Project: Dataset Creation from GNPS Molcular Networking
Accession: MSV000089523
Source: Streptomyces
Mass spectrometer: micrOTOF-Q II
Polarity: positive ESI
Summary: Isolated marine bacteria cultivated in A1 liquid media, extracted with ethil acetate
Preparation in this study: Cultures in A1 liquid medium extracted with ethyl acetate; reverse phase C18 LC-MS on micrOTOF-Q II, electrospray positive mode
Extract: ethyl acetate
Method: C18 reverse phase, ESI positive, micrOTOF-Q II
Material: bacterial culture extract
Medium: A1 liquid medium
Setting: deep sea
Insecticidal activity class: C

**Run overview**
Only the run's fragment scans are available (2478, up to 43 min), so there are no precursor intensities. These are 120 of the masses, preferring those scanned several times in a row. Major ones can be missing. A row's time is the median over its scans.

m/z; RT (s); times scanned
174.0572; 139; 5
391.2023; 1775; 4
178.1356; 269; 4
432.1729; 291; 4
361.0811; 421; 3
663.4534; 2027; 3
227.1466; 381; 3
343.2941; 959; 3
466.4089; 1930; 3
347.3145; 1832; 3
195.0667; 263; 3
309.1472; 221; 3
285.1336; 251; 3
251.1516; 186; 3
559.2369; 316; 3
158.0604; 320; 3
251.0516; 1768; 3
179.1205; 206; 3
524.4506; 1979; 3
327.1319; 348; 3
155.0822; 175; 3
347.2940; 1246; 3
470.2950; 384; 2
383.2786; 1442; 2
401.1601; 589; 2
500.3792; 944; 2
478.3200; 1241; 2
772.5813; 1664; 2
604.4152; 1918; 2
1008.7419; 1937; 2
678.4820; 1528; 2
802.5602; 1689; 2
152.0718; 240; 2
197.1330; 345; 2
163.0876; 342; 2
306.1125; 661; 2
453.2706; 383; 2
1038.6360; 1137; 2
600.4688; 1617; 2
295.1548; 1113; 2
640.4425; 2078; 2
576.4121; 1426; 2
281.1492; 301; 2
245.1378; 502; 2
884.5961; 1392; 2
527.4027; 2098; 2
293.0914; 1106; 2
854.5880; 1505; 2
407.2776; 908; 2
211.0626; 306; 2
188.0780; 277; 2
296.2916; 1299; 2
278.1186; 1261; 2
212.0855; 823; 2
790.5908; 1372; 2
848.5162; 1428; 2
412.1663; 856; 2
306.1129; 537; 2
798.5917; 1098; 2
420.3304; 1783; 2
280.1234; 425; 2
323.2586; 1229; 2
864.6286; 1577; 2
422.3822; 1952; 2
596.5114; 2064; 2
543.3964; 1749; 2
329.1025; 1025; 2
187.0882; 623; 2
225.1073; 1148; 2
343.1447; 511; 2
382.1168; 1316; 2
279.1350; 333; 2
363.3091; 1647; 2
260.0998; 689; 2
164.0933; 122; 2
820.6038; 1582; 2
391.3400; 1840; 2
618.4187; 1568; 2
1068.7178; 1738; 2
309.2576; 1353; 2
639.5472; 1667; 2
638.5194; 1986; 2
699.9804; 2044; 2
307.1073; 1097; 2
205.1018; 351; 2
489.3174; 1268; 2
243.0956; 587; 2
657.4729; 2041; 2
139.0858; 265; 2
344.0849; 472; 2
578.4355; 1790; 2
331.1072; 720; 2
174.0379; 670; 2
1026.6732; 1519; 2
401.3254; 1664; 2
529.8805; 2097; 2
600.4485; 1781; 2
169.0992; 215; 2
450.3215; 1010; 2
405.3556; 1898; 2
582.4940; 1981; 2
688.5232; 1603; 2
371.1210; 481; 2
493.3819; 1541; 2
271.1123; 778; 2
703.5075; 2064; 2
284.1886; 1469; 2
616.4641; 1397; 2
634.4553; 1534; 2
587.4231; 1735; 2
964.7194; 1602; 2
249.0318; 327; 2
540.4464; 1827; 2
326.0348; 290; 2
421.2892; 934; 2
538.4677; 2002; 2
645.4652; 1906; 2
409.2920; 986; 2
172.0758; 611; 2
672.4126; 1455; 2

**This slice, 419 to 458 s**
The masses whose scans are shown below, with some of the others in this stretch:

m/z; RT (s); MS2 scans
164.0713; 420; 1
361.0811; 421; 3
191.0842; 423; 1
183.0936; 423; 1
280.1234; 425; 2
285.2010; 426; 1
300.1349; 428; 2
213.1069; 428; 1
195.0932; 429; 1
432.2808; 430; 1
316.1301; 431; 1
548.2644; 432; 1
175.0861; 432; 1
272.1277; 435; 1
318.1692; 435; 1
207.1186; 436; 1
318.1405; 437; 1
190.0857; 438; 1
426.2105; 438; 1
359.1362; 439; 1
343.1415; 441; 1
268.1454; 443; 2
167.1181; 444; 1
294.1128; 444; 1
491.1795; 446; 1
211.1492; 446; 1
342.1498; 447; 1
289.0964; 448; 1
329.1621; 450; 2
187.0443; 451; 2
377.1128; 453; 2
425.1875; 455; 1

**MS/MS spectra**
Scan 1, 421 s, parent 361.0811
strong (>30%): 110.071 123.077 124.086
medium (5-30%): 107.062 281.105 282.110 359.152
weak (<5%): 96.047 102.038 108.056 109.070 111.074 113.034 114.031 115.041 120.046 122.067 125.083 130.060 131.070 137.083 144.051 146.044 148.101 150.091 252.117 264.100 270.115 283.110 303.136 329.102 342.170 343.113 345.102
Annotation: Fragments with one fitting formula: 124.086 C6H10N3+. Tentative formulas, best first: C12H17N4O7S+, score 0.11.

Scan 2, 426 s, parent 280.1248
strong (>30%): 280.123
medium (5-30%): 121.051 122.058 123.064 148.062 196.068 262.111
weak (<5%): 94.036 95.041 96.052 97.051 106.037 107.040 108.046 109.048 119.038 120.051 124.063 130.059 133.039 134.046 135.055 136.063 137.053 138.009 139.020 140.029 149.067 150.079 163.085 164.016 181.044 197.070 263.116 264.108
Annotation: C12H18N5OS+; most likely C12H17N5OS as [M+H]+. No structure assigned. Estimated probability 0.74.
Peak assignments: 121.051 C5H5N4+; 122.058 C5H6N4+•; 133.039 C7H5N2O+; 134.046 C5H4N5+; 135.055 C7H7N2O+; 139.020 C7H7OS+; 148.062 C6H6N5+; 164.016 C8H6NOS+; 262.111 C12H16N5S+; 280.123 C12H18N5OS+ precursor
Structure candidates for C12H17N5OS [M+H]+, most likely first: 0.13 CSc1nc(NCC=C(C)CO)c2c(ncn2C)n1; 0.87 not listed

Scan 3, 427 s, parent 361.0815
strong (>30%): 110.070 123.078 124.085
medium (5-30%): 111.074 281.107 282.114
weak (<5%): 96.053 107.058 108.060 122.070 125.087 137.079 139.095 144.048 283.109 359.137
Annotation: Tentative formulas, best first: C12H17N4O7S+, score 0.18.

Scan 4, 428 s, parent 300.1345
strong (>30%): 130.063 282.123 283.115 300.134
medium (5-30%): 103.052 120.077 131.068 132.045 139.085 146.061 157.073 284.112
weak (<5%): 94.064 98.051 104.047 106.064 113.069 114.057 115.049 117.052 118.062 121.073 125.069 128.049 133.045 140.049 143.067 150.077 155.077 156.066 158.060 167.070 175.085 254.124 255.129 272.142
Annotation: C16H18N3O3+; most likely C16H17N3O3 as [M+H]+. No structure assigned. Estimated probability 0.97.
Peak assignments: 113.069 C5H9N2O+; 115.049 C4H7N2O2+; 120.077 C3H10N3O2+; 132.045 C8H6NO+; 139.085 C7H11N2O+; 282.123 C16H16N3O2+; 300.134 C16H18N3O3+ precursor
Structure candidates for C16H17N3O3 [M+H]+, most likely first: 0.48 O=C1C2CC3(O)c4ccccc4NC3N2C(=O)C2CCCN12; 0.52 not listed

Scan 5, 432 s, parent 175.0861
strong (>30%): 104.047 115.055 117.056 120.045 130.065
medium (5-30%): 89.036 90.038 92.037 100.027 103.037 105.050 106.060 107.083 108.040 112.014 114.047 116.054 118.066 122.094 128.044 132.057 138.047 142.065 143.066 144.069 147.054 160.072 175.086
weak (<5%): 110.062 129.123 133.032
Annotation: C10H11N2O+; most likely C10H10N2O as [M+H]+. No structure assigned.

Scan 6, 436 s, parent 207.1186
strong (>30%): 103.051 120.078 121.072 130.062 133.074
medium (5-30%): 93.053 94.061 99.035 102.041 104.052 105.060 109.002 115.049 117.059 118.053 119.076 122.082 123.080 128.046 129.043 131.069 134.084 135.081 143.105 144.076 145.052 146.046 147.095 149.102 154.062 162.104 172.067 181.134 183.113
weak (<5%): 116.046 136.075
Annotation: Unknown.

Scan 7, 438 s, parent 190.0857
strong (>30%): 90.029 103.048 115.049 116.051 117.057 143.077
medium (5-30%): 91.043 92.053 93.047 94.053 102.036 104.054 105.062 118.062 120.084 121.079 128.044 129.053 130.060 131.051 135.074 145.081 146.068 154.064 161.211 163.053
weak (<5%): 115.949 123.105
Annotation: C11H12NO2+; most likely C11H11NO2 as [M+H]+. No structure assigned. Some main peaks are unassigned, so the spectrum may be mixed.

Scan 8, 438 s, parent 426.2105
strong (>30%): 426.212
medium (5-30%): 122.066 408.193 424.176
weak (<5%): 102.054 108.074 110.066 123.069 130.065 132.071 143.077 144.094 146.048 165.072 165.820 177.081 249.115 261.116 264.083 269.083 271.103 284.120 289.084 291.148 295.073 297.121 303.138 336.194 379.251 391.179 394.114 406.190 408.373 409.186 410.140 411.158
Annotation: Fragments with one fitting formula: 130.065 C9H8N+, 102.054 C4H8NO2+.

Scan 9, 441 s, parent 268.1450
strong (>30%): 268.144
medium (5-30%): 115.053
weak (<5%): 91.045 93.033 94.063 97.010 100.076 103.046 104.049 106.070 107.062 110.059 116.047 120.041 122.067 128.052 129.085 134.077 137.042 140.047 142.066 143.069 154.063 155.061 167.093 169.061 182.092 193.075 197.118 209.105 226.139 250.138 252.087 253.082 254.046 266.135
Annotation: Tentative composition C16H18N3O+.

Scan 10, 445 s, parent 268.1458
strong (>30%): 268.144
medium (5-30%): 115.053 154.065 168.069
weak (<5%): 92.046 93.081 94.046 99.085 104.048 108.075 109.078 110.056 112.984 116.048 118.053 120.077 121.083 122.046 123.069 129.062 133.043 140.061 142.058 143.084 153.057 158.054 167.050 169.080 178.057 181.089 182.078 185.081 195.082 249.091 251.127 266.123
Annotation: Tentative formulas, best first: C14H23NO2P+, score 0.10.

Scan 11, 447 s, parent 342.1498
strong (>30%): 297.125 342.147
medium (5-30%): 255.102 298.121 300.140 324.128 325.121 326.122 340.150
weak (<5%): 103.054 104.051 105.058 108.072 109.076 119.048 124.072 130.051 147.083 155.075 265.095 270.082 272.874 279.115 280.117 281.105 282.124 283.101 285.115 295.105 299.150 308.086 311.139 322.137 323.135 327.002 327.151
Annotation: Losses from the precursor: NH3 to 325.121. Tentative formulas, best first: C23H20NO2+, score 0.68. Assuming C23H20NO2+: assigned product ions: 325.121 C23H17O2+, 298.121 C21H16NO+, 297.125 C22H17O+, 282.124 C21H16N+, 279.115 C22H15+, 103.054 C8H7+.

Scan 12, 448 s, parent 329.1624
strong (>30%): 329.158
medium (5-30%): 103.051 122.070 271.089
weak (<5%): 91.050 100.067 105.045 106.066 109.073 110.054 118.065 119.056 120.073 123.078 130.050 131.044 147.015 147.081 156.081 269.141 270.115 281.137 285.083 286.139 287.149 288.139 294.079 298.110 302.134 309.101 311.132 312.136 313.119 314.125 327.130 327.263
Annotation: Losses from the precursor: NH3 to 312.136, C2H2O to 287.149, C2H4O2 to 269.141. Fragments with one fitting formula: 156.081 C11H10N+, 130.050 C5H8NO3+, 118.065 C8H8N+.

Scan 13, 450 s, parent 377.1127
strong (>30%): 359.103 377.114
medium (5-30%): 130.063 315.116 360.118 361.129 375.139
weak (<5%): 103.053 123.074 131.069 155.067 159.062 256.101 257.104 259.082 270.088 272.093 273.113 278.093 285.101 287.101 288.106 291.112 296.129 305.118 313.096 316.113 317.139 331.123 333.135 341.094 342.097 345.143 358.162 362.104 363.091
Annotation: Tentative composition C21H17N2O5+. A better scan would help confirm this.

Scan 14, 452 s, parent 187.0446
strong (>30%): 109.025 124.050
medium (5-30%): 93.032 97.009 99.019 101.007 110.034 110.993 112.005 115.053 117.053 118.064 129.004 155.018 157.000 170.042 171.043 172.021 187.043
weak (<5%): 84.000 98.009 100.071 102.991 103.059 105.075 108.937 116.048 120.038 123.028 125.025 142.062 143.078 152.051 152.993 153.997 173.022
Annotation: Losses from the precursor: CH4O to 155.018. Fragments with one fitting formula: 117.053 C5H9O3+, 115.053 C9H7+.

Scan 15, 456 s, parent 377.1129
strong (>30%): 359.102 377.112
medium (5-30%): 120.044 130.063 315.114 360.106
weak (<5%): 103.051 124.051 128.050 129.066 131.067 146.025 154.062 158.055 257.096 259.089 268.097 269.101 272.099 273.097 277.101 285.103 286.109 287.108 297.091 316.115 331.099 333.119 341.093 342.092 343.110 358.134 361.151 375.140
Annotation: Tentative composition C21H17N2O5+. Estimated probability 0.81.
Peak assignments: 120.044 C7H6NO+; 315.114 C20H15N2O2+; 341.093 C21H13N2O3+; 359.102 C21H15N2O4+; 377.112 C21H17N2O5+ precursor

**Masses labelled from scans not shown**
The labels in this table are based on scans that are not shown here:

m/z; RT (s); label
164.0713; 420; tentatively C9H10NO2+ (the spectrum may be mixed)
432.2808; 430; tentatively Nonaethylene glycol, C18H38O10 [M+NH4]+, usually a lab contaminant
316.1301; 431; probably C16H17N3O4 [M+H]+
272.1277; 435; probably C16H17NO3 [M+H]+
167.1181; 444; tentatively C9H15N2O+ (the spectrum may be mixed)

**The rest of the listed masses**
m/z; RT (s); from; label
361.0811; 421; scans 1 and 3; unknown
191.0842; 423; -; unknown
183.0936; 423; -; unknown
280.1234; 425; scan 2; probably C12H17N5OS [M+H]+
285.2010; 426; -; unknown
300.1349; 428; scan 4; probably C16H17N3O3 [M+H]+
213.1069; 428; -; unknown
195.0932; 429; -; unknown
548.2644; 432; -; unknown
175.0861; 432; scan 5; probably C10H10N2O [M+H]+
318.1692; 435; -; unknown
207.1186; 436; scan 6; unknown
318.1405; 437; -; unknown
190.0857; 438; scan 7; probably C11H11NO2 [M+H]+ (the spectrum may be mixed)
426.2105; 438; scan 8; unknown
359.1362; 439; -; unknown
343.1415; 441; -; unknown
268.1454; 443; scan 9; tentatively C16H18N3O+
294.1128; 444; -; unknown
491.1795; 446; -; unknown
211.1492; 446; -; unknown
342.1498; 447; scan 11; unknown
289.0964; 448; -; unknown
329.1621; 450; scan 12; unknown
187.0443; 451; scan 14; unknown
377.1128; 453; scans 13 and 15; tentatively C21H17N2O5+
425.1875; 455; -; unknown